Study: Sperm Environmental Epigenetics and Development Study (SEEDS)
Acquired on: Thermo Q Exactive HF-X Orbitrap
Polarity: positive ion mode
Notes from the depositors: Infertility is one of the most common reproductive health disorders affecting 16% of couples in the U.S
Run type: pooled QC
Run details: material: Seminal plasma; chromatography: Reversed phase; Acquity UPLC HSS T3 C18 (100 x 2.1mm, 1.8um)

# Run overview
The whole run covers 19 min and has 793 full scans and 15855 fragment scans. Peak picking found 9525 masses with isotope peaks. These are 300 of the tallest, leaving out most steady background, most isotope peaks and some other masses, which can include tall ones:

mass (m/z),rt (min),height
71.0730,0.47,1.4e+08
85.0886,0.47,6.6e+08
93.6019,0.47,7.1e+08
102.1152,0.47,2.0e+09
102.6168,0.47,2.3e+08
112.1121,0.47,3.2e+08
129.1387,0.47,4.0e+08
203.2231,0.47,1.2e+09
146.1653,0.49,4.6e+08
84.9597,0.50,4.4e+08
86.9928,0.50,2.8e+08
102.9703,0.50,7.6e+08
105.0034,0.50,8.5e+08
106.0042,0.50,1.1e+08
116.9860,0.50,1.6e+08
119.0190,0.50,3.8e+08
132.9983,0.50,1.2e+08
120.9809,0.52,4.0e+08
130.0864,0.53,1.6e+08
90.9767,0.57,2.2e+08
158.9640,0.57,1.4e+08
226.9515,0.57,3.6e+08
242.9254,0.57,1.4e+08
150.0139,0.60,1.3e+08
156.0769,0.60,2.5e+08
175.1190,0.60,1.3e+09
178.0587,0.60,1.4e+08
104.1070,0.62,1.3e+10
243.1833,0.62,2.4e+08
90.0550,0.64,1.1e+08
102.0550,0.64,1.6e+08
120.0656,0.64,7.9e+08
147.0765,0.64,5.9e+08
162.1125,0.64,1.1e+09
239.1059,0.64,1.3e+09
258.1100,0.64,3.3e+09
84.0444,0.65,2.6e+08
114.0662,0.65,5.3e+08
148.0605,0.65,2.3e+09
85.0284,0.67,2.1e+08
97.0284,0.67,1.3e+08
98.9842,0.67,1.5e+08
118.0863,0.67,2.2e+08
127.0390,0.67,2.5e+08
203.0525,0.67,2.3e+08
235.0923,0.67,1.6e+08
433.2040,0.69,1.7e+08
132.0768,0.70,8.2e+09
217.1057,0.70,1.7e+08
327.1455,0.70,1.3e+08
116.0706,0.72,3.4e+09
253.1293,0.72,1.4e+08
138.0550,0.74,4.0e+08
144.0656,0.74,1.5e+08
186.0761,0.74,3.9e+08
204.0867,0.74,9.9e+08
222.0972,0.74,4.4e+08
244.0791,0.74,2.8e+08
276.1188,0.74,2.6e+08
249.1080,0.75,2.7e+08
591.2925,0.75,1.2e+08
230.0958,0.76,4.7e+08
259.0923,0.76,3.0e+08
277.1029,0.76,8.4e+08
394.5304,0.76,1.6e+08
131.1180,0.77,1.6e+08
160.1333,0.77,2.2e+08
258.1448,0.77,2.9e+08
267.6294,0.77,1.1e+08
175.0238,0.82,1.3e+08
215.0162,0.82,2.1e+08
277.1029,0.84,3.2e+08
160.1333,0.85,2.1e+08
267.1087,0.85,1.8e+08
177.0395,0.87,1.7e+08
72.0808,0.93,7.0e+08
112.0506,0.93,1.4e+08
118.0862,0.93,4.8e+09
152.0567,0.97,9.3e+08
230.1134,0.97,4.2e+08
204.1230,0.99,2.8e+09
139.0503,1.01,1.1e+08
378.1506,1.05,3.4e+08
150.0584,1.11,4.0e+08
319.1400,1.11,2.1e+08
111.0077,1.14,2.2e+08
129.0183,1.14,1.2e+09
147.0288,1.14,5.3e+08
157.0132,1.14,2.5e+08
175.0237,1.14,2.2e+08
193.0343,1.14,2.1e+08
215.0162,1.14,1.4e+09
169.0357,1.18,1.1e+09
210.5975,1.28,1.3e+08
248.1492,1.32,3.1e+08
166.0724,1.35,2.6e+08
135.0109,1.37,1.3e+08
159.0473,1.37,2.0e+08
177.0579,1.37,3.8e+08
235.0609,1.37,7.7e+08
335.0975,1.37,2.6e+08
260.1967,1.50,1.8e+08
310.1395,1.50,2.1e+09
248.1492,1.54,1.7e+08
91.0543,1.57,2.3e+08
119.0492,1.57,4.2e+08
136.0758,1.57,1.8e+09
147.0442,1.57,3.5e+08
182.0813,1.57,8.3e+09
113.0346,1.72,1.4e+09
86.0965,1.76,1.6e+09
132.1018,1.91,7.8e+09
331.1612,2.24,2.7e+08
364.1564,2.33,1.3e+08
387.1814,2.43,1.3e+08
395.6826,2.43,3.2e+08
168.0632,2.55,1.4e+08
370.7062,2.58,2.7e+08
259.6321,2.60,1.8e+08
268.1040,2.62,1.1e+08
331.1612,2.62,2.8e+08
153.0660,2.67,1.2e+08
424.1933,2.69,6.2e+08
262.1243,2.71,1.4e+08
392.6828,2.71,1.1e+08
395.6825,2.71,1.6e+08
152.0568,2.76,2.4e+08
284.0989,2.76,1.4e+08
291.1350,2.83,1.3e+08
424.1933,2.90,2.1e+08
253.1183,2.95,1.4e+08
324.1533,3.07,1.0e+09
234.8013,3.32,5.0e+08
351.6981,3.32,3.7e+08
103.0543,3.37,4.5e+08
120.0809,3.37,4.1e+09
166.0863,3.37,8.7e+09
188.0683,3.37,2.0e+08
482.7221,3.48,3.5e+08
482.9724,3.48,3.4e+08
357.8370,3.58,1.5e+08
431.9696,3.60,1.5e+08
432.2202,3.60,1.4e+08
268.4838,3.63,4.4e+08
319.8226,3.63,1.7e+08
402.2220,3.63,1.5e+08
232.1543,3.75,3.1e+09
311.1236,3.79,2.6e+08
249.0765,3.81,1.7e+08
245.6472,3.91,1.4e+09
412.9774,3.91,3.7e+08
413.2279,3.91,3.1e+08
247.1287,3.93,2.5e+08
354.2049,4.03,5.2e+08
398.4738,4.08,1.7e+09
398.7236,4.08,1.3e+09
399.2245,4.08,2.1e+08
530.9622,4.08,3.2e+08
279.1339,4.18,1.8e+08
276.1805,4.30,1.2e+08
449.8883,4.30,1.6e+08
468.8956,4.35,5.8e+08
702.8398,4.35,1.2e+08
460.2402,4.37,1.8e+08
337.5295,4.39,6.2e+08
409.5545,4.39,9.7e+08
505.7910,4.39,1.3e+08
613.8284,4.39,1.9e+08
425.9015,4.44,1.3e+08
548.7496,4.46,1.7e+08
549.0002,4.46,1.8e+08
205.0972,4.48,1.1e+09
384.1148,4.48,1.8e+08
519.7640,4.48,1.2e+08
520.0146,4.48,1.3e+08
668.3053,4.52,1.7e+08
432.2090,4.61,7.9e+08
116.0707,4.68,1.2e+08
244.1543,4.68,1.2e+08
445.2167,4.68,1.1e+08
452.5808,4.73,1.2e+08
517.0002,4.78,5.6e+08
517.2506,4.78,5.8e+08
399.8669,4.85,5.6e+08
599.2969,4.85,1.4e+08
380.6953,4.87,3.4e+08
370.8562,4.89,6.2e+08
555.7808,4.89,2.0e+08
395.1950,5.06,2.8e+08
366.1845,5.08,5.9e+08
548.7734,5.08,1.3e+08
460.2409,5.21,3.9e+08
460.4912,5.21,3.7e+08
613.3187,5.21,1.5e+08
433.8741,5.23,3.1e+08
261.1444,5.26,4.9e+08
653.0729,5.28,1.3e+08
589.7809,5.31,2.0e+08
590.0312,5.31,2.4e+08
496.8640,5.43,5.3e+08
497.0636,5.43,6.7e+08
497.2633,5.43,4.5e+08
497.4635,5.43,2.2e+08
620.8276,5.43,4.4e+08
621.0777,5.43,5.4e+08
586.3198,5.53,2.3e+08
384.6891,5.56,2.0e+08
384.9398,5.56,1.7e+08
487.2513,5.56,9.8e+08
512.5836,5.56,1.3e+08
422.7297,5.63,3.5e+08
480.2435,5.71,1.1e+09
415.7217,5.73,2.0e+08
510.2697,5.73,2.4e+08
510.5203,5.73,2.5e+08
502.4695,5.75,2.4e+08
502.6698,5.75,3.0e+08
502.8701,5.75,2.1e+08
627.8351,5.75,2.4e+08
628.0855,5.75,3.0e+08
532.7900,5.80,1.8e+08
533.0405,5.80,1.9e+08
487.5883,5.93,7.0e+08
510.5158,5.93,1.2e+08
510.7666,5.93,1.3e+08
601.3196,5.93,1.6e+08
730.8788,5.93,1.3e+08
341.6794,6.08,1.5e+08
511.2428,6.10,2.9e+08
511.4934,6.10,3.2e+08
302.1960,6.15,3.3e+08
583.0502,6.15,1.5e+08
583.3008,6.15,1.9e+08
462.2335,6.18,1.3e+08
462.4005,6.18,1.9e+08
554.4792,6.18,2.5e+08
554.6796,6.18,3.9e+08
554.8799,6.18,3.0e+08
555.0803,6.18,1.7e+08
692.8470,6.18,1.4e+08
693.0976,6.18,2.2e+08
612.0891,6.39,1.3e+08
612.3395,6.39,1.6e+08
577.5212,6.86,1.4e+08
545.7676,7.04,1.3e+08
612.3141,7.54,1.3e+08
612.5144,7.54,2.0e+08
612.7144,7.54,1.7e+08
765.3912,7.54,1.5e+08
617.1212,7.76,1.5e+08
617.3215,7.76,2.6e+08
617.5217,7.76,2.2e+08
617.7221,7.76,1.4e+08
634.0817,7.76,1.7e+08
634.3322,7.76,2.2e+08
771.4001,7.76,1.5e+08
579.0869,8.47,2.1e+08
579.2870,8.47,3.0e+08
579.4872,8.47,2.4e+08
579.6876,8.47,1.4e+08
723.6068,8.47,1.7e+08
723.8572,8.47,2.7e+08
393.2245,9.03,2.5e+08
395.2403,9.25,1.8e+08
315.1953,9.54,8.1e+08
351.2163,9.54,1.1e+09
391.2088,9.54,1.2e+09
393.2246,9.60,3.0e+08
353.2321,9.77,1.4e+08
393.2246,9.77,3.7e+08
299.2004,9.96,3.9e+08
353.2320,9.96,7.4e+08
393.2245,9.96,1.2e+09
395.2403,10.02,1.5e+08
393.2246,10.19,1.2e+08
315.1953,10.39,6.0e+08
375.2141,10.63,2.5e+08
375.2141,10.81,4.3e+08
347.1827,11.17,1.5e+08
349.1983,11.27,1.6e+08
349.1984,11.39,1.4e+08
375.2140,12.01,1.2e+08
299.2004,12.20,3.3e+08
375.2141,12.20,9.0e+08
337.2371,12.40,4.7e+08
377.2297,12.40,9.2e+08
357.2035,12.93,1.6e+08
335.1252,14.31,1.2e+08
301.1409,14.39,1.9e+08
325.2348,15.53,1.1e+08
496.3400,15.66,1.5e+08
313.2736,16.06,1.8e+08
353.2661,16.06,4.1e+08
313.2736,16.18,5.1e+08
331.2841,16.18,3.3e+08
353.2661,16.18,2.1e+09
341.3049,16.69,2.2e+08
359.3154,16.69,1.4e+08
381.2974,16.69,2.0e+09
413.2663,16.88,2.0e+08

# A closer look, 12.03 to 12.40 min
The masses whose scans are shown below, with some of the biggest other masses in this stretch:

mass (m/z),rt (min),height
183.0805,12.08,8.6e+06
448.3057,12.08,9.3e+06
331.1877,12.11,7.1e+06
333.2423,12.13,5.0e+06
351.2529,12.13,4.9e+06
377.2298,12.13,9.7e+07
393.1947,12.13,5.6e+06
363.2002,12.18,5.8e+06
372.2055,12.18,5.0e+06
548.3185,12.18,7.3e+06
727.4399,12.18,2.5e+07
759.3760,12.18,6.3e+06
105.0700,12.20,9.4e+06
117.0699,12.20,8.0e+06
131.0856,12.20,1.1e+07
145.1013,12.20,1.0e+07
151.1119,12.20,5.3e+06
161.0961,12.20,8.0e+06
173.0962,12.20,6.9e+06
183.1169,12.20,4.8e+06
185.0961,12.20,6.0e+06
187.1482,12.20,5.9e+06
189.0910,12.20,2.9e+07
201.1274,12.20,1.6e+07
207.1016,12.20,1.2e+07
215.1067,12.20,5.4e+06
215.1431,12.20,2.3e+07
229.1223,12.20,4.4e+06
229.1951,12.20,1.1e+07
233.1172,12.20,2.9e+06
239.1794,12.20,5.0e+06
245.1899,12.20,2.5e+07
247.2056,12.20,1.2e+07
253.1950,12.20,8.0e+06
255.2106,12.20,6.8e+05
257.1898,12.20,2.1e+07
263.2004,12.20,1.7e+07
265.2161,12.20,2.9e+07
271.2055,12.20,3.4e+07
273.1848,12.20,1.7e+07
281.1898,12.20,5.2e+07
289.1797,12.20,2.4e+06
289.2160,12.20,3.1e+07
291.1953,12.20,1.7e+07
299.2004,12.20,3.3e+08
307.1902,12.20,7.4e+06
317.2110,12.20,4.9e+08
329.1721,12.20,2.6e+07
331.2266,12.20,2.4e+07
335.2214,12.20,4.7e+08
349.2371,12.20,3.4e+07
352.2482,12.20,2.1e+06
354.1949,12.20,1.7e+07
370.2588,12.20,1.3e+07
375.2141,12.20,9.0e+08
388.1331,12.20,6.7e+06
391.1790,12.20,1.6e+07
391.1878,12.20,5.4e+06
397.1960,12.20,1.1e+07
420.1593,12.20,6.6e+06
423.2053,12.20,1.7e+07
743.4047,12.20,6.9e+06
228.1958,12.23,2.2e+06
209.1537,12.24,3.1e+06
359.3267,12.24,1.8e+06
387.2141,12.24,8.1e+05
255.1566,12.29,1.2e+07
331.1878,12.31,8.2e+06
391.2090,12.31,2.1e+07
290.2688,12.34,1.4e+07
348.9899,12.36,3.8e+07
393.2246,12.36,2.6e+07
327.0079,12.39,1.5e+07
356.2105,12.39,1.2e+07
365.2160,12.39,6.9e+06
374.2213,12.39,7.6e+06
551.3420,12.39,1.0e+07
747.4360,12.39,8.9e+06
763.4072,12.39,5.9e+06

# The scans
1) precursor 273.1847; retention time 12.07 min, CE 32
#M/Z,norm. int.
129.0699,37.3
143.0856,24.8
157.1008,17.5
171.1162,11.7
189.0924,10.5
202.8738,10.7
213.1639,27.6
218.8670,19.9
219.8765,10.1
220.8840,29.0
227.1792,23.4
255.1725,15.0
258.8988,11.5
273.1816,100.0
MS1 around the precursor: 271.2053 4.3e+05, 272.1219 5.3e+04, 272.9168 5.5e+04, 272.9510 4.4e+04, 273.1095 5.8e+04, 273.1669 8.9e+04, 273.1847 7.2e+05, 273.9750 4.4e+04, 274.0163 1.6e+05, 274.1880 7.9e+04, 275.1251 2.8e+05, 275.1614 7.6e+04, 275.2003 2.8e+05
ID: Neutral losses: CH2O2 to 227.1792, C2H4O2 to 213.1639. Small ions: 157.1008 C12H13+, 143.0856 C11H11+, 129.0699 C10H9+.

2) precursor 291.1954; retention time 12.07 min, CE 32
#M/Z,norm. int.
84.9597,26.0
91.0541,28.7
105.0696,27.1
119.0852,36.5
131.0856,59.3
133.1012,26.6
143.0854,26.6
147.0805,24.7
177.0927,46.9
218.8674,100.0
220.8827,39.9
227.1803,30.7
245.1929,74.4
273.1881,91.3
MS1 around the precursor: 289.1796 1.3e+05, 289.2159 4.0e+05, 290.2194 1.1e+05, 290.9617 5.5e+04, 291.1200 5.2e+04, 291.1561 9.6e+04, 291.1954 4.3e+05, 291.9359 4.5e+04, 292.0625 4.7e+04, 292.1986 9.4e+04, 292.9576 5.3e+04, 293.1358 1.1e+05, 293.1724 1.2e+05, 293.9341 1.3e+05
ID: Ion formula C18H27O3+; adduct and structure open.

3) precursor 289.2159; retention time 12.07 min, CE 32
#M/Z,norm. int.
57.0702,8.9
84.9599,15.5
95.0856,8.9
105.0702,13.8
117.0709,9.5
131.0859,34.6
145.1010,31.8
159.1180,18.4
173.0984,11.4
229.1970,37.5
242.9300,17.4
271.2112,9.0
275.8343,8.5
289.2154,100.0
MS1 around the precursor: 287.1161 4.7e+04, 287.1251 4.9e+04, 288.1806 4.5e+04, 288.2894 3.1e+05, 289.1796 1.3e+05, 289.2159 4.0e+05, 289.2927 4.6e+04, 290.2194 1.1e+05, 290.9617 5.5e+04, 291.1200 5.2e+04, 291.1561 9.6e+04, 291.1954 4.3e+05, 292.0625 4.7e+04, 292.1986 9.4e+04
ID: Ion formula C19H29O2+; adduct and structure open. This scan alone may not settle the call.
Fragment ions:
57.0702 C4H9+
95.0856 C7H11+
105.0702 C8H9+
117.0709 C9H9+
131.0859 C10H11+
145.1010 C11H13+
289.2154 C19H29O2+ (precursor)

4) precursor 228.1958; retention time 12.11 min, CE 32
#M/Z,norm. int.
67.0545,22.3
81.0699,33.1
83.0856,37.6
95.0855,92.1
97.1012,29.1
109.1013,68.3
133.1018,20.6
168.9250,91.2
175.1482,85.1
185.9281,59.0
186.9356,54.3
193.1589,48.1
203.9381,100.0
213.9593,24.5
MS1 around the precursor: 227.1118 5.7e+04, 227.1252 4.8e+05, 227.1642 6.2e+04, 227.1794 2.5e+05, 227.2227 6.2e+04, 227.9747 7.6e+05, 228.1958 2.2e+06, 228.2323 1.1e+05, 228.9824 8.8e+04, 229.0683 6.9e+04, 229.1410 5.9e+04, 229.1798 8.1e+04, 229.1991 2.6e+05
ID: Ion formula C13H26NO2+; adduct and structure open.
Fragment ions:
67.0545 C5H7+
81.0699 C6H9+
83.0856 C6H11+
95.0855 C7H11+
97.1012 C7H13+
109.1013 C8H13+
133.1018 C10H13+
175.1482 C13H19+ (2 H2O + NH3 lost)
193.1589 C13H21O+ (H2O + NH3 lost)

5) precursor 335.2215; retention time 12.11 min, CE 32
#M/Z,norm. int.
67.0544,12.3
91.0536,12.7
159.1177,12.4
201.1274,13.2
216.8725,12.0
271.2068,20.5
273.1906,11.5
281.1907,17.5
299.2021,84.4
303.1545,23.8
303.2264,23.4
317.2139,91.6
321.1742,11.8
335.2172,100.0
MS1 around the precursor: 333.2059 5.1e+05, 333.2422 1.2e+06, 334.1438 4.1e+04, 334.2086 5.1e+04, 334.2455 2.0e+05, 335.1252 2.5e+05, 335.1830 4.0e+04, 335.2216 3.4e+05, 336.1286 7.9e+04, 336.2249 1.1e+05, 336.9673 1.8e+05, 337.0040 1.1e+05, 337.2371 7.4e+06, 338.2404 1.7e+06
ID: Ion formula C20H31O4+; adduct and structure open.

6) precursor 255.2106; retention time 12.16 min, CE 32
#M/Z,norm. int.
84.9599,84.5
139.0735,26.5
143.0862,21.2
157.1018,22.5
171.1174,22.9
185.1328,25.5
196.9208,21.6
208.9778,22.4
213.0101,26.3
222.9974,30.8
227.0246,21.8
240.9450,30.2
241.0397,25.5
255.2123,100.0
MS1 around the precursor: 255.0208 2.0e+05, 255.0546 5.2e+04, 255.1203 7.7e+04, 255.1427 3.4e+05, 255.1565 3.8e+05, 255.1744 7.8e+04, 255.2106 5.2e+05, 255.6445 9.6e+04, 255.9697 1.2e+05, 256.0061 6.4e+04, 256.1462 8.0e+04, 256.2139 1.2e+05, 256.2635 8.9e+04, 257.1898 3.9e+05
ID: Ion formula C19H27+; adduct and structure open. This ion alone may not settle the call. Much of the strong signal is not assigned to this ion. The spectrum may be mixed.

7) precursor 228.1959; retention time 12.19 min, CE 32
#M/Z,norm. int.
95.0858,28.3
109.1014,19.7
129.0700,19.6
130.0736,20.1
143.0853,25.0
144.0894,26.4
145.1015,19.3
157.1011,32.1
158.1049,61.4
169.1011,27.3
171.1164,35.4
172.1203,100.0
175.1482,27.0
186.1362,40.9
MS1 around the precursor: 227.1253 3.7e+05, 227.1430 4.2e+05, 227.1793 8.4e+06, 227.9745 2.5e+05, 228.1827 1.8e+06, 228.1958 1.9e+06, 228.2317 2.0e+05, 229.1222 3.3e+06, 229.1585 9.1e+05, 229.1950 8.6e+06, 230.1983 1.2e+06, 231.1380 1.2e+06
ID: Ion C13H26NO2+, likely [M+NH4]+ of C13H22O2; structure open. The spectrum may be mixed.

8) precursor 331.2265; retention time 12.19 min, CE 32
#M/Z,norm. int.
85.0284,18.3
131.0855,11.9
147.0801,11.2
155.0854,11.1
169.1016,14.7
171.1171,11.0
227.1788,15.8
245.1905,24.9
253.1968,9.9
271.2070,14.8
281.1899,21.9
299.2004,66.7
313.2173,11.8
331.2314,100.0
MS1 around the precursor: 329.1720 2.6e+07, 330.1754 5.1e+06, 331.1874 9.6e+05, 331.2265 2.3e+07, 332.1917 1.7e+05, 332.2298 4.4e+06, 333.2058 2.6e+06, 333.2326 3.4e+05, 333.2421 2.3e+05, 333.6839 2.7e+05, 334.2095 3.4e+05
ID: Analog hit: Prostaglandin E2 | CCCCCC(O)C=CC1C(O)CC(=O)C1CC=CCCCC(=O)O | [M+H-2H2O]+ | delta +14.0157 | +CH2. 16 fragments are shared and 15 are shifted. Ion formula C21H31O3+. Treat the relationship as a lead only.
Fragment ions:
131.0855 C10H11+
147.0801 C10H11O+
155.0854 C12H11+
169.1016 C13H13+
171.1171 C13H15+
227.1788 C17H23+
245.1905 C17H25O+ (C4H6O2 lost)
281.1899 C20H25O+
299.2004 C20H27O2+ (CH4O lost)
313.2173 C21H29O2+ (H2O lost)

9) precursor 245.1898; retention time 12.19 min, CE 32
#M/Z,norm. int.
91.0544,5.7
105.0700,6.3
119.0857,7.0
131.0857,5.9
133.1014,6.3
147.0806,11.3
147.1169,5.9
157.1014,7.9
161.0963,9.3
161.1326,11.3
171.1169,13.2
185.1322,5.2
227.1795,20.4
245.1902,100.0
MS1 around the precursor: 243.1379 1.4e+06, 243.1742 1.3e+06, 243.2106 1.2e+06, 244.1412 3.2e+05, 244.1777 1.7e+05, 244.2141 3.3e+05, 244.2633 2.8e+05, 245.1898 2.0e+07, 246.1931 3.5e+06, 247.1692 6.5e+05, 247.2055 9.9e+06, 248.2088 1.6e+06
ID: Elutes with scan 8, which has this ion among its fragments, so it may be a piece broken off in the ion source. From this scan alone: Ion formula C17H25O+; adduct and structure open.
Fragment ions:
91.0544 C7H7+
105.0700 C8H9+
119.0857 C9H11+
131.0857 C10H11+
133.1014 C10H13+
147.0806 C10H11O+ (C7H14 lost)
147.1169 C11H15+ (C6H10O lost)
157.1014 C12H13+ (C5H12O lost)
161.0963 C11H13O+ (C6H12 lost)
161.1326 C12H17+ (C5H8O lost)
171.1169 C13H15+ (C4H10O lost)
185.1322 C14H17+ (C3H8O lost)
227.1795 C17H23+ (H2O lost)
245.1902 C17H25O+ (precursor)

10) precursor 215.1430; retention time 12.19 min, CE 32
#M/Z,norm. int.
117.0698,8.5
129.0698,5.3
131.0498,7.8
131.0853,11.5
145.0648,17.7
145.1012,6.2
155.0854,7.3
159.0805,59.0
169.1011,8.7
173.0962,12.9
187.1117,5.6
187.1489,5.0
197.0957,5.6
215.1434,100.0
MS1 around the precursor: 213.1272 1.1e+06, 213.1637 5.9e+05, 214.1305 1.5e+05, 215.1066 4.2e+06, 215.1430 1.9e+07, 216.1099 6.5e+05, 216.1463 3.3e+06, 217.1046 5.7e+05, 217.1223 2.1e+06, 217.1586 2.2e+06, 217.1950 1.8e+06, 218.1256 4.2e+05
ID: Ion formula C15H19O+; adduct and structure open.
Fragment ions:
117.0698 C9H9+ (C6H10O lost)
129.0698 C10H9+ (C5H10O lost)
131.0498 C9H7O+ (C6H12 lost)
131.0853 C10H11+ (C5H8O lost)
145.0648 C10H9O+ (C5H10 lost)
145.1012 C11H13+ (C4H6O lost)
155.0854 C12H11+ (C3H8O lost)
159.0805 C11H11O+ (C4H8 lost)
169.1011 C13H13+ (C2H6O lost)
173.0962 C12H13O+ (C3H6 lost)
187.1117 C13H15O+ (C2H4 lost)
187.1489 C14H19+ (CO lost)
215.1434 C15H19O+ (precursor)

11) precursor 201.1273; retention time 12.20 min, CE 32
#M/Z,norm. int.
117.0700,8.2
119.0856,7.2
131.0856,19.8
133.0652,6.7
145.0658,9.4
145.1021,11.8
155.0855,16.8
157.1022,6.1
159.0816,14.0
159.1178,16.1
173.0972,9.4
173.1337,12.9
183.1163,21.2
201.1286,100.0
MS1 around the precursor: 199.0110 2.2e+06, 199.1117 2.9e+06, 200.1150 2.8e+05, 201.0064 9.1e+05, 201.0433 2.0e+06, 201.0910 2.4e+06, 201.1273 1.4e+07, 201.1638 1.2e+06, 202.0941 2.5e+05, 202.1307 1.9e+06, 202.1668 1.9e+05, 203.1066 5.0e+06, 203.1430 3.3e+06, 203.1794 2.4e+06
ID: Ion formula C14H17O+; adduct and structure open. May be an in-source fragment.
Fragment ions:
117.0700 C9H9+ (C5H8O lost)
119.0856 C9H11+ (C5H6O lost)
131.0856 C10H11+ (C4H6O lost)
133.0652 C9H9O+ (C5H8 lost)
145.0658 C10H9O+ (C4H8 lost)
145.1021 C11H13+ (C3H4O lost)
155.0855 C12H11+ (C2H6O lost)
157.1022 C12H13+ (C2H4O lost)
159.1178 C12H15+ (C2H2O lost)
173.0972 C12H13O+ (C2H4 lost)
183.1163 C14H15+ (H2O lost)
201.1286 C14H17O+ (precursor)

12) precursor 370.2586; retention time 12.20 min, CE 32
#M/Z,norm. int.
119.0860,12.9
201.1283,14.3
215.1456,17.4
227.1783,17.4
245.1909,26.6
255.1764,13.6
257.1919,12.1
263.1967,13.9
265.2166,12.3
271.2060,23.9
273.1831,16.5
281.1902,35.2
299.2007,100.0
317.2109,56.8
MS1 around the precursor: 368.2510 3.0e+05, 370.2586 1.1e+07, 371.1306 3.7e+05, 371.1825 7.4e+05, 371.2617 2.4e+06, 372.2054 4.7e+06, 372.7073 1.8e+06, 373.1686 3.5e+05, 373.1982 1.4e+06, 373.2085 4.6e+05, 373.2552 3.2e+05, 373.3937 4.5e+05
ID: [M+NH4]+ of C20H32O5; probably Prostaglandin E2, CCCCCC(O)C=CC1C(O)CC(=O)C1CC=CCCCC(=O)O or a near isomer. Class: Fatty Acyls.
Fragment ions:
119.0860 C9H11+
201.1283 C14H17O+
245.1909 C17H25O+
265.2166 C17H29O2+
271.2060 C19H27O+
281.1902 C20H25O+
299.2007 C20H27O2+
317.2109 C20H29O3+ (2 H2O + NH3 lost)
Chance of each structure for C20H32O5 [M+NH4]+:
Prostaglandin E2, CCCCCC(O)C=CC1C(O)CC(=O)C1CC=CCCCC(=O)O: 48%
CCCCCC=CCC1C(=O)CC(O)C1C=CC(O)CCCC(=O)O: 9%
none of these: 43%

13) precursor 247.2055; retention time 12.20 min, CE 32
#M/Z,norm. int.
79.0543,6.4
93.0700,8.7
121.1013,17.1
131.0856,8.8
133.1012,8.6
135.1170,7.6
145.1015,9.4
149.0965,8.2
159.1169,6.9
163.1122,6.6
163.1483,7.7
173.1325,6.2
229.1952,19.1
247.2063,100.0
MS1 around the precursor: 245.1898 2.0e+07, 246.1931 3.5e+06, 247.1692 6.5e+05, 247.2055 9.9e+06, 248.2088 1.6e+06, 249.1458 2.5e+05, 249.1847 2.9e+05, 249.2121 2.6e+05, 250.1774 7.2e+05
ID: Ion formula C17H27O+; adduct and structure open.
Fragment ions:
79.0543 C6H7+
93.0700 C7H9+
121.1013 C9H13+
131.0856 C10H11+
133.1012 C10H13+
135.1170 C10H15+
145.1015 C11H13+
149.0965 C10H13O+ (C7H14 lost)
159.1169 C12H15+ (C5H12O lost)
163.1122 C11H15O+ (C6H12 lost)
163.1483 C12H19+ (C5H8O lost)
173.1325 C13H17+ (C4H10O lost)
229.1952 C17H25+ (H2O lost)
247.2063 C17H27O+ (precursor)

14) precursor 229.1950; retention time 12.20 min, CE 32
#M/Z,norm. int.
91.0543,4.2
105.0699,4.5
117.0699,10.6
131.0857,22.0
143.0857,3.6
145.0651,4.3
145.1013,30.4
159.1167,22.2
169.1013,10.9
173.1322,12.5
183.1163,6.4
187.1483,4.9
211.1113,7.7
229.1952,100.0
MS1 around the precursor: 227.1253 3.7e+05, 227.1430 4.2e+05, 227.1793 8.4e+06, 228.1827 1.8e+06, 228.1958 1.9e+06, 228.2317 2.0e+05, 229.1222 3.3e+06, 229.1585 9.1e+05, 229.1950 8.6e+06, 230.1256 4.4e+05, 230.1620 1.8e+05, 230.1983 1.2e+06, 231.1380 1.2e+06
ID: Comes out with scan 13, whose fragments include this mass, so it may be a piece broken off in the ion source. Going by this scan only: Ion formula C17H25+; adduct and structure open.
Fragment ions:
91.0543 C7H7+
105.0699 C8H9+
117.0699 C9H9+
131.0857 C10H11+ (C7H14 lost)
143.0857 C11H11+ (C6H14 lost)
145.1013 C11H13+ (C6H12 lost)
159.1167 C12H15+ (C5H10 lost)
173.1322 C13H17+ (C4H8 lost)
187.1483 C14H19+ (C3H6 lost)
229.1952 C17H25+ (precursor)

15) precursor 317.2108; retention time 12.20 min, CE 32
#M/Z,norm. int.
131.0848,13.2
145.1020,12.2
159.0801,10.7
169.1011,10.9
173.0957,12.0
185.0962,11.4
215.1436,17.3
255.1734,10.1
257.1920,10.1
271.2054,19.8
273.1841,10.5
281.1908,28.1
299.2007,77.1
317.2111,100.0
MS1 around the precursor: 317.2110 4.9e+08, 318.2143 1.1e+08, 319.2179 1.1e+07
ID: Elutes with scan 12, and together they fit one molecule, C20H32O5, as [M+NH4]+ there and [M+H-2H2O]+ here. The ion is then C20H29O3+.
Fragment ions:
131.0848 C10H11+
145.1020 C11H13+
159.0801 C11H11O+
169.1011 C13H13+
173.0957 C12H13O+
185.0962 C13H13O+
215.1436 C15H19O+
271.2054 C19H27O+ (CH2O2 lost)
273.1841 C18H25O2+ (C2H4O lost)
281.1908 C20H25O+ (2 H2O lost)
299.2007 C20H27O2+ (H2O lost)
317.2111 C20H29O3+ (precursor)

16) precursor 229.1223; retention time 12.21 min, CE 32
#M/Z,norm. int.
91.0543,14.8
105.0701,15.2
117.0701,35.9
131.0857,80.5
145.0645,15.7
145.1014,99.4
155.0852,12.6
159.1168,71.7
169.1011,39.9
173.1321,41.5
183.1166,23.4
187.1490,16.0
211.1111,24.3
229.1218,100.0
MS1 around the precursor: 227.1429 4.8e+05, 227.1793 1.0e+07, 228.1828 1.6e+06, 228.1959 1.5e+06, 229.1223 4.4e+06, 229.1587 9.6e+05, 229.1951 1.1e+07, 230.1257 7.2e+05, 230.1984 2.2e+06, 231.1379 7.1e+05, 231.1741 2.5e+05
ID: Ion formula C15H17O2+; adduct and structure open.
Fragment ions:
91.0543 C7H7+
105.0701 C8H9+
117.0701 C9H9+
131.0857 C10H11+ (C5H6O2 lost)
145.0645 C10H9O+ (C5H8O lost)
145.1014 C11H13+ (C4H4O2 lost)
155.0852 C12H11+ (C3H6O2 lost)
159.1168 C12H15+ (C3H2O2 lost)
169.1011 C13H13+ (C2H4O2 lost)
173.1321 C13H17+ (C2O2 lost)
183.1166 C14H15+ (CH2O2 lost)
211.1111 C15H15O+ (H2O lost)
229.1218 C15H17O2+ (precursor)

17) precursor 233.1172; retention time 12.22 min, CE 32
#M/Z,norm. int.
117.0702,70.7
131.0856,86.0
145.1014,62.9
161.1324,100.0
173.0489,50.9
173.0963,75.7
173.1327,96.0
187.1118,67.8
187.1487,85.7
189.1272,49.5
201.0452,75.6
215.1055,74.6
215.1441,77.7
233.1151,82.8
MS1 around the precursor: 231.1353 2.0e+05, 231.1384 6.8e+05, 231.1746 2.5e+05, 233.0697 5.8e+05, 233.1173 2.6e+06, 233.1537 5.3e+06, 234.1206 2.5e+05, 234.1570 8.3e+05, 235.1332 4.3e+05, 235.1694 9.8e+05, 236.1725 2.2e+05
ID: Ion formula C14H17O3+; adduct and structure open.
Fragment ions:
117.0702 C9H9+
131.0856 C10H11+
145.1014 C11H13+ (C3H4O3 lost)
161.1324 C12H17+ (C2O3 lost)
173.0963 C12H13O+ (C2H4O2 lost)
187.1118 C13H15O+ (CH2O2 lost)
189.1272 C13H17O+ (CO2 lost)
233.1151 C14H17O3+ (precursor)

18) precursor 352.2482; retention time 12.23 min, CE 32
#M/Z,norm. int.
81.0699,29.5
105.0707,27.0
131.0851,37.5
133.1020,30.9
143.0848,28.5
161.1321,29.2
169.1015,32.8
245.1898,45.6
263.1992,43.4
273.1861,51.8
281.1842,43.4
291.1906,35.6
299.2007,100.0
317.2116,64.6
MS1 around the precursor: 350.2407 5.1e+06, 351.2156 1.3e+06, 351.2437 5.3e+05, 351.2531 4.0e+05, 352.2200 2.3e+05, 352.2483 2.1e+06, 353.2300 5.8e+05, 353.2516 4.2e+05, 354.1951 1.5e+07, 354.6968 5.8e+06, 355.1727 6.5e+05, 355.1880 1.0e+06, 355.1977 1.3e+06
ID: Elutes with scan 5, and the two masses fit one molecule, C20H30O4, as [M+H]+ there and [M+NH4]+ here. That would make the ion C20H34NO4+.
Fragment ions:
81.0699 C6H9+
105.0707 C8H9+
131.0851 C10H11+
133.1020 C10H13+
143.0848 C11H11+
161.1321 C12H17+
169.1015 C13H13+
245.1898 C17H25O+
273.1861 C18H25O2+
299.2007 C20H27O2+ (2 H2O + NH3 lost)
317.2116 C20H29O3+ (H2O + NH3 lost)
Chance of each structure for C20H30O4 [M+NH4]+:
PGE2 1,15-lactone, CCCCCC1C=CC2C(O)CC(=O)C2CC=CCCCC(=O)O1: 19%
CCCCCC1C=CC2OC3CC(O3)C2CC=CCCCC(=O)O1: 10%
CCCCCC(O)C=CC1C(=O)CC2OC(=O)CCCC=CCC21: 9%
none of these: 62%

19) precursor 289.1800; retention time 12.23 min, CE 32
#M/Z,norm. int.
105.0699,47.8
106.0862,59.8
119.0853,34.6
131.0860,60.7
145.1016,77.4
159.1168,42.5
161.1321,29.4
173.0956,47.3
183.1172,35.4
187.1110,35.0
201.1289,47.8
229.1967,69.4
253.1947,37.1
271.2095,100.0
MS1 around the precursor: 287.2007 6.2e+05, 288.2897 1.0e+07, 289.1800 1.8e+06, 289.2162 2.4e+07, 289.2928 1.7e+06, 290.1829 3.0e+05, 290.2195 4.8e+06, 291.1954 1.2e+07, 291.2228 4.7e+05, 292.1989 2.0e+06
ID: Ion formula C18H25O3+; adduct and structure open. The spectrum may be mixed.
Fragment ions:
105.0699 C8H9+
119.0853 C9H11+
131.0860 C10H11+
145.1016 C11H13+
159.1168 C12H15+
161.1321 C12H17+
173.0956 C12H13O+
183.1172 C14H15+
187.1110 C13H15O+

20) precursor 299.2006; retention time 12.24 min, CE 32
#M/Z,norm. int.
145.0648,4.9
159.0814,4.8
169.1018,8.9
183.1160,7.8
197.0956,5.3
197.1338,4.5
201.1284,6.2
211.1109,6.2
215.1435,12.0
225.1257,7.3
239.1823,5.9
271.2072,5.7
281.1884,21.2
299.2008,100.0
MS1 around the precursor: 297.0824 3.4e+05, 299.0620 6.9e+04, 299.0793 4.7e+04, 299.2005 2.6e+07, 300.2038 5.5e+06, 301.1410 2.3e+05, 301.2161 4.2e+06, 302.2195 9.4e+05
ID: Ion formula C20H27O2+; adduct and structure open. This ion alone may not settle the call.

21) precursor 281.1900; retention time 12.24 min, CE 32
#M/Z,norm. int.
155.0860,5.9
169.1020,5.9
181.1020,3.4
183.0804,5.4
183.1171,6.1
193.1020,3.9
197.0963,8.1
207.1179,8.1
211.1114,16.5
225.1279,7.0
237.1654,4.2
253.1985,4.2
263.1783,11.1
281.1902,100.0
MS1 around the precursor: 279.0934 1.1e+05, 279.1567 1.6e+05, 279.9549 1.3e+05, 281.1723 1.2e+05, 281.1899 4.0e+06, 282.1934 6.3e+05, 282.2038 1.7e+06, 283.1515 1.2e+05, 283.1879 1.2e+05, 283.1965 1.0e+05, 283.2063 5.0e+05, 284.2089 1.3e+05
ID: Tentatively 15-deoxy-PGJ2, CCCCCC=CC=C1C(=O)C=CC1CC=CCCCC(=O)O or a related isomer (C20H28O3, [M+H-2H2O]+).
Fragment ions:
155.0860 C12H11+
169.1020 C13H13+
181.1020 C14H13+
183.0804 C13H11O+ (C7H14 lost)
183.1171 C14H15+ (C6H10O lost)
193.1020 C15H13+ (C5H12O lost)
197.0963 C14H13O+ (C6H12 lost)
207.1179 C16H15+ (C4H10O lost)
211.1114 C15H15O+ (C5H10 lost)
225.1279 C16H17O+ (C4H8 lost)
281.1902 C20H25O+ (precursor)
Chance of each structure for C20H28O3 [M+H-2H2O]+:
15-deoxy-PGJ2, CCCCCC=CC=C1C(=O)C=CC1CC=CCCCC(=O)O: 21%
none of these: 79%

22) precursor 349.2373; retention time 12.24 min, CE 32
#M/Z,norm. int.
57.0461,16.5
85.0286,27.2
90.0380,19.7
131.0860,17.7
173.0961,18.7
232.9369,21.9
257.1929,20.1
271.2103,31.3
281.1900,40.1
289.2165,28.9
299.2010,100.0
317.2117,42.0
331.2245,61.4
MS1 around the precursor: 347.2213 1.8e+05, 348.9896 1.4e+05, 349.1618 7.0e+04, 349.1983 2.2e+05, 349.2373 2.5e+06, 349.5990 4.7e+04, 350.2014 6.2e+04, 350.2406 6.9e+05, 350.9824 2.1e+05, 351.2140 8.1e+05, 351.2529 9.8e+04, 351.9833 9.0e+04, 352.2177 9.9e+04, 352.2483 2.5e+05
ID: Ion formula C21H33O4+; adduct and structure open. This scan alone may not settle the call.
Fragment ions:
85.0286 C4H5O2+
131.0860 C10H11+
173.0961 C12H13O+
281.1900 C20H25O+
289.2165 C19H29O2+ (C2H4O2 lost)
299.2010 C20H27O2+
317.2117 C20H29O3+ (CH4O lost)
Chance of each structure for C21H32O4 [M+H]+:
COC12CC3C(CC(O)C4C(C)(C)CCCC34C)C(C)C1=CC(=O)O2: 16%
Neocaesalpin E, COC12CC3C(CCC4(O)C(C)(C)CCCC34C)C(C)C1=CC(=O)O2: 7%
none of these: 77%

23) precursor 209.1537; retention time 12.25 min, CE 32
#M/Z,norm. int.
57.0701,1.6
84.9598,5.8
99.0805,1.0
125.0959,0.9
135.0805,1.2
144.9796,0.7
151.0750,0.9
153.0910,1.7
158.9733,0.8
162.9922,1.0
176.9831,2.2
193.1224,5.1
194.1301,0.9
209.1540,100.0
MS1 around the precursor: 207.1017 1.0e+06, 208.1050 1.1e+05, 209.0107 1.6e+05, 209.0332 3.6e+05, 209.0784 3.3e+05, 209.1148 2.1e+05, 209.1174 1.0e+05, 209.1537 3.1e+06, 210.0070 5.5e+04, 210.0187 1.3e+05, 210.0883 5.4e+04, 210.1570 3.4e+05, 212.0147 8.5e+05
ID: Ion C13H21O2+, likely [M+H]+ of C13H20O2; structure open.
Fragment ions:
57.0701 C4H9+
99.0805 C6H11O+
125.0959 C8H13O+ (C5H8O lost)
135.0805 C9H11O+ (C4H10O lost)
151.0750 C9H11O2+ (C4H10 lost)
153.0910 C9H13O2+ (C4H8 lost)
193.1224 C12H17O2+ (CH4 lost)
194.1301 C12H18O2+•
209.1540 C13H21O2+ (precursor)

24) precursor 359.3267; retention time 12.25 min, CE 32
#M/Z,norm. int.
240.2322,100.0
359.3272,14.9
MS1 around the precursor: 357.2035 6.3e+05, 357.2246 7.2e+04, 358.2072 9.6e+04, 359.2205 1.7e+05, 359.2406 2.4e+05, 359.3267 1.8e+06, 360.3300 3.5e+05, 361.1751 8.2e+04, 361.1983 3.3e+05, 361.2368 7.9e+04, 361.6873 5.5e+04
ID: [M]+ of C20H43N2O3; probably CCCCCCCCCCCC(=O)NCCC[N+](C)(C)CC(O)CO or a near isomer. Class: Fatty Acyls.
Fragment ions:
240.2322 C15H30NO+
359.3272 C20H43N2O3+ (precursor)

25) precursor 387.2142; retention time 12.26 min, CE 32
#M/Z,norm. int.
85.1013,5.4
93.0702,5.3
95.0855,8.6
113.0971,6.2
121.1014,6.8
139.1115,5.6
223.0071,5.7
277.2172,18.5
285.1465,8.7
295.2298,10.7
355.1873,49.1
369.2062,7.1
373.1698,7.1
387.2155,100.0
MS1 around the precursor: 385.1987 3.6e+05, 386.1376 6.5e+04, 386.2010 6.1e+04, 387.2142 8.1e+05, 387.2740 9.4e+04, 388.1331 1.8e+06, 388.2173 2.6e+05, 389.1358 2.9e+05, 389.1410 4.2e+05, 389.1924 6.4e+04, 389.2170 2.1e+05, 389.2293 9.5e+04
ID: Ion C21H32NaO5+, likely [M+Na]+ of C21H32O5; structure open.
Fragment ions:
85.1013 C6H13+
93.0702 C7H9+
95.0855 C7H11+
113.0971 C7H13O+
121.1014 C9H13+
139.1115 C9H15O+
277.2172 C18H29O2+
285.1465 C16H22NaO3+
355.1873 C20H28NaO4+ (CH4O lost)
387.2155 C21H32NaO5+ (precursor)

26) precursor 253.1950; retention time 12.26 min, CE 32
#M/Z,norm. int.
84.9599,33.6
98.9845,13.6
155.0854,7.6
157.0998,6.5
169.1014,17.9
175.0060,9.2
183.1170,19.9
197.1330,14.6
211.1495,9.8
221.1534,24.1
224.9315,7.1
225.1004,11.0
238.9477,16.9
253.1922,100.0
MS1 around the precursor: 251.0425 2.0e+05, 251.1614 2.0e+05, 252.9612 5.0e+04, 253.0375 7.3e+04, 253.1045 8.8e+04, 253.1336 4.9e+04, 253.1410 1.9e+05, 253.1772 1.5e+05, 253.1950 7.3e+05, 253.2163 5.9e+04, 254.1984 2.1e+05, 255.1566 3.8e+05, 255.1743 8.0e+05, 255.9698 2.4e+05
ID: Neutral losses: C4H8 to 197.1330. Small ions: 169.1014 C13H13+, 155.0854 C12H11+.

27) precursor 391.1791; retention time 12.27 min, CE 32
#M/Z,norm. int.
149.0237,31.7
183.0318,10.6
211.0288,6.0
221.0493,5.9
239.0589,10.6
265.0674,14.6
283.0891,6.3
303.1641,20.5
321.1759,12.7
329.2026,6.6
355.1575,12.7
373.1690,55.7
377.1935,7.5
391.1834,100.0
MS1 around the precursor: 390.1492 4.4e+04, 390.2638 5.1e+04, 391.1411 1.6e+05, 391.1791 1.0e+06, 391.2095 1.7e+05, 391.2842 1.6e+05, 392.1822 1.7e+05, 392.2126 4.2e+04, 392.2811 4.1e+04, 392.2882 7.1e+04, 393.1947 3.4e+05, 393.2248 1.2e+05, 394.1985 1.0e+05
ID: Likely metal adduct ion.

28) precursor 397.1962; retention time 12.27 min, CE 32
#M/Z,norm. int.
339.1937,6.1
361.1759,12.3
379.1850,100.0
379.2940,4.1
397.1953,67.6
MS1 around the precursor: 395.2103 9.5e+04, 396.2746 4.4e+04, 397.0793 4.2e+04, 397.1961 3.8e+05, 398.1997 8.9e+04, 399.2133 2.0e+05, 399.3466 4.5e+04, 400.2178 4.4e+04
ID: Elutes with scan 12, and together they fit one molecule, C20H32O5, as [M+NH4]+ there and [M+2Na-H]+ here. Going by this scan only: Neutral losses: H2O to 379.1850, 2 H2O to 361.1759.

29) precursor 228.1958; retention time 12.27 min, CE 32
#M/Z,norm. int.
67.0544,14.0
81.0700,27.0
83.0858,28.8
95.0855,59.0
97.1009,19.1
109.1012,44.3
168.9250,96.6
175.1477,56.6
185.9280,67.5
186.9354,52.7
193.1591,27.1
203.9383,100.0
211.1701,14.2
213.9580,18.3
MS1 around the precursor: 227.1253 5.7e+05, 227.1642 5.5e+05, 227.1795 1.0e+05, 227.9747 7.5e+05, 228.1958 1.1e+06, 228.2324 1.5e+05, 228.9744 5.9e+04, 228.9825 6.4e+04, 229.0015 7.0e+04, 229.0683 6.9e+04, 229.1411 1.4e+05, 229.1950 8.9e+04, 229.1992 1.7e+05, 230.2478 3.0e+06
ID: Ion formula C13H26NO2+; adduct and structure open.

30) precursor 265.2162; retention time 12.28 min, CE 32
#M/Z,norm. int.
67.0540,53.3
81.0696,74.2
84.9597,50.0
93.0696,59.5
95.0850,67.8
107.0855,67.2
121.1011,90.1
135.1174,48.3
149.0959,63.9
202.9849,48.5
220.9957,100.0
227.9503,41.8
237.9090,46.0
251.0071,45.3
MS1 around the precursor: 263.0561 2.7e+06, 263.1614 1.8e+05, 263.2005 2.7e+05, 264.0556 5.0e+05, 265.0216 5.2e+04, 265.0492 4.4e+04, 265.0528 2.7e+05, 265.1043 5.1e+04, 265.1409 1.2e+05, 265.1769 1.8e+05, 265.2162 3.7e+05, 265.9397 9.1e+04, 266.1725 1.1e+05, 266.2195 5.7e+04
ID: Tentative composition C17H29O2+. The spectrum may be mixed.
Fragment ions:
67.0540 C5H7+
81.0696 C6H9+
93.0696 C7H9+
95.0850 C7H11+
107.0855 C8H11+
121.1011 C9H13+
135.1174 C10H15+
149.0959 C10H13O+

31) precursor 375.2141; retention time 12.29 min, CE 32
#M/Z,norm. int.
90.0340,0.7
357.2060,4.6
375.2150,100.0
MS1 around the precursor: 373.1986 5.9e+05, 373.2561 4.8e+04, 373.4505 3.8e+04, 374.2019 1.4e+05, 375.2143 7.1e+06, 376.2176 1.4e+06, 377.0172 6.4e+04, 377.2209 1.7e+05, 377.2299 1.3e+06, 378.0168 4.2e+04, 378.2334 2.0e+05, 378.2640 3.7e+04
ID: Elutes with scan 12, and together they fit one molecule, C20H32O5, as [M+NH4]+ there and [M+Na]+ here. So this ion is probably C20H32NaO5+.

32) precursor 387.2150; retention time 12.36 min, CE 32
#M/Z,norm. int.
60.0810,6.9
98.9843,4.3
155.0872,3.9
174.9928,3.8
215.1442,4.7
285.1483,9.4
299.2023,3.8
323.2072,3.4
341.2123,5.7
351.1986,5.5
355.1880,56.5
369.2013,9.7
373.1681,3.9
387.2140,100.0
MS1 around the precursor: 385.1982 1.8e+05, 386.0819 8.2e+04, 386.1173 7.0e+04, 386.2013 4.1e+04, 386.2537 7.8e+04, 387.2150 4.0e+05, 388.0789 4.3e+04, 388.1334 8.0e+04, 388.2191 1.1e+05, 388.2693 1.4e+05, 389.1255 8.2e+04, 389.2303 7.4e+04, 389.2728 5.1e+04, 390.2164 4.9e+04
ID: Ion C21H32NaO5+, likely [M+Na]+ of C21H32O5; structure open.
Fragment ions:
215.1442 C15H19O+
285.1483 C18H21O3+
355.1880 C20H28NaO4+ (CH4O lost)
387.2140 C21H32NaO5+ (precursor)

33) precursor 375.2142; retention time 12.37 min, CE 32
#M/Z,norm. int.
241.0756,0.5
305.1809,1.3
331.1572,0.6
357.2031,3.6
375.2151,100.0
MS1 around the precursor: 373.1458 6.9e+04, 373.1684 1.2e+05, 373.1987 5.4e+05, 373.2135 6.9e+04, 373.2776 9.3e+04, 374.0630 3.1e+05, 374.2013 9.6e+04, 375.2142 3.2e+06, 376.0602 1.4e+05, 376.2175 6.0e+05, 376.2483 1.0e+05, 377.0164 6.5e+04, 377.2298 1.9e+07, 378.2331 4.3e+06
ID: Elutes with scan 12, and the two masses fit one molecule, C20H32O5, as [M+NH4]+ there and [M+Na]+ here. Tentatively Prostaglandin E2, CCCCCC(O)C=CC1C(O)CC(=O)C1CC=CCCCC(=O)O or a related isomer (C20H32O5, [M+Na]+).
Fragment ions:
357.2031 C20H30NaO4+ (H2O lost)
375.2151 C20H32NaO5+ (precursor)
Chance of each structure for C20H32O5 [M+Na]+:
Prostaglandin E2, CCCCCC(O)C=CC1C(O)CC(=O)C1CC=CCCCC(=O)O: 41%
PGI2, CCCCCC(O)C=CC1C(O)CC2OC(=CCCCC(=O)O)CC21: 18%
PGD2 (LMFA03010004), CCCCCC(O)C=CC1C(=O)CC(O)C1CC=CCCCC(=O)O: 7%
CCCCCC1C(=O)CC(O)C1C=CC(O)CC=CCCCC(=O)O: 5%
none of these: 29%

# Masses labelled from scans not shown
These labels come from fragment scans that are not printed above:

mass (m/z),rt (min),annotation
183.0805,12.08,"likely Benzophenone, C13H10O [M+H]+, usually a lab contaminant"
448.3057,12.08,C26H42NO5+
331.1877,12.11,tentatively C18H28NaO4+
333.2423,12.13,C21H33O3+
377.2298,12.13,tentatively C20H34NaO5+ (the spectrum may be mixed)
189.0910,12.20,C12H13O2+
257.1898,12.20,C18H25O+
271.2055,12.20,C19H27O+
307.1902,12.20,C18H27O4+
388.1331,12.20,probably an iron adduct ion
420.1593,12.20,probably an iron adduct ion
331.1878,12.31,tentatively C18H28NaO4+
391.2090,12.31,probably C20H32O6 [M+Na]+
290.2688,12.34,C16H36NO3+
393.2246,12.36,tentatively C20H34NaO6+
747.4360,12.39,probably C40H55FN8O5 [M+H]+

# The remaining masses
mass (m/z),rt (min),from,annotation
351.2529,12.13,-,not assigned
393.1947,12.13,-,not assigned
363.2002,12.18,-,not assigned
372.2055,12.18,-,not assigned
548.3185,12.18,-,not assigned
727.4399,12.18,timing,probably [2M+Na]+ of the molecule that gives 370.2588 (likely Prostaglandin E2 or an isomer)
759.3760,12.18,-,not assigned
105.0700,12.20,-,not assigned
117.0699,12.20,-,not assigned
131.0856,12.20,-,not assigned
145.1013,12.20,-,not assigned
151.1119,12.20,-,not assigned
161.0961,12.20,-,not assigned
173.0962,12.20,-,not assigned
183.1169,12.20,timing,probably an in-source fragment of the molecule that gives 281.1898 (tentatively 15-deoxy-PGJ2 or an isomer)
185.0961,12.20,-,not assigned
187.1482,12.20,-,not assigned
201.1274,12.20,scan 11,C14H17O+
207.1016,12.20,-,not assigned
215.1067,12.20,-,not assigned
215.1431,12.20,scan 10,C15H19O+
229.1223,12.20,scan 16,C15H17O2+
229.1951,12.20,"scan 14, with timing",probably [M+H-2H2O]+ of the molecule that gives 265.2161 (tentatively C17H28O2)
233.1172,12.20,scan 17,C14H17O3+
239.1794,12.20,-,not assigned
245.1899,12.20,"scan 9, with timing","C17H25O+, probably an in-source fragment of the molecule that gives 370.2588 (likely Prostaglandin E2 or an isomer)"
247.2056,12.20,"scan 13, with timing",probably [M+H-H2O]+ of the molecule that gives 265.2161 (tentatively C17H28O2)
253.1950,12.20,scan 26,not assigned
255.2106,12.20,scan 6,probably C19H27+ (the spectrum may be mixed)
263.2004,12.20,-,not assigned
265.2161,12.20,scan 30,"tentatively C17H29O2+ (the spectrum may be mixed), which with 247.2056 and 229.1951 fits [M+H]+ of C17H28O2"
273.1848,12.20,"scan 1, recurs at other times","not assigned (perhaps background, or a peak's tail)"
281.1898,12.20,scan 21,"tentatively 15-deoxy-PGJ2 or an isomer, C20H28O3 [M+H-2H2O]+"
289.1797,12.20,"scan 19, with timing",probably [M+H-H2O]+ of the molecule that gives 307.1902 (C18H26O4)
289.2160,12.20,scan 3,probably C19H29O2+
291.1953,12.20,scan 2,probably C18H27O3+
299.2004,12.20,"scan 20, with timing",probably [M+H-H2O]+ of the molecule that gives 281.1898 (tentatively 15-deoxy-PGJ2 or an isomer)
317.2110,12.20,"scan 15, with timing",probably [M+H-2H2O]+ of the molecule that gives 370.2588 (likely Prostaglandin E2 or an isomer)
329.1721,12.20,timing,probably [M+Na]+ of the molecule that gives 307.1902 (C18H26O4)
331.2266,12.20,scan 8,C21H31O3+
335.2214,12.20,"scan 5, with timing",probably [M+H-H2O]+ of the molecule that gives 370.2588 (likely Prostaglandin E2 or an isomer)
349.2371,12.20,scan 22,probably C21H33O4+
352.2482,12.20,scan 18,probably C20H30O4 [M+NH4]+
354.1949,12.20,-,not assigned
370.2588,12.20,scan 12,"likely Prostaglandin E2 or an isomer, C20H32O5 [M+NH4]+"
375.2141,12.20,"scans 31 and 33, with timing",probably [M+Na]+ of the molecule that gives 370.2588 (likely Prostaglandin E2 or an isomer)
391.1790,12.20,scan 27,probably a metal adduct ion
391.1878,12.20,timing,probably [M+K]+ of the molecule that gives 370.2588 (likely Prostaglandin E2 or an isomer)
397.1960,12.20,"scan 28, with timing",probably [M+2Na-H]+ of the molecule that gives 370.2588 (likely Prostaglandin E2 or an isomer)
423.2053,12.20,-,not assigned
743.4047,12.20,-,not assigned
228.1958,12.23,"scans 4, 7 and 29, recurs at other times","probably C13H22O2 [M+NH4]+ (the spectrum may be mixed) (perhaps background, or a peak's tail)"
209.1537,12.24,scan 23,probably C13H20O2 [M+H]+
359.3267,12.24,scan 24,"likely CCCCCCCCCCCC(=O)NCCC[N+](C)(C)CC(O)CO or an isomer, C20H43N2O3 [M]+, usually a lab contaminant"
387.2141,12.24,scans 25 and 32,probably C21H32O5 [M+Na]+
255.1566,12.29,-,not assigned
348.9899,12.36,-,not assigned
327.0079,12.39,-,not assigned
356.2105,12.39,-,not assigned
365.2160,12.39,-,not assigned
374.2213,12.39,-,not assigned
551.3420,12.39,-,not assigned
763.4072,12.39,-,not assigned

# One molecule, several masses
- At 12.20 min, 8 masses probably come from one molecule, likely Prostaglandin E2 or an isomer (C20H32O5): 370.2588 [M+NH4]+, 375.2141 [M+Na]+, 391.1878 [M+K]+, 335.2214 [M+H-H2O]+, 317.2110 [M+H-2H2O]+, 397.1960 [M+2Na-H]+, 727.4399 [2M+Na]+ and 245.1899 fragment.
- At 12.20 min, 3 masses probably come from one molecule, tentatively 15-deoxy-PGJ2 or an isomer (C20H28O3): 281.1898 [M+H-2H2O]+, 299.2004 [M+H-H2O]+ and 183.1169 fragment.
- At 12.20 min, 3 masses probably come from one molecule, C17H28O2: 265.2161 [M+H]+, 247.2056 [M+H-H2O]+ and 229.1951 [M+H-2H2O]+.
- At 12.20 min, 3 masses probably come from one molecule, C18H26O4: 307.1902 [M+H]+, 329.1721 [M+Na]+ and 289.1797 [M+H-H2O]+.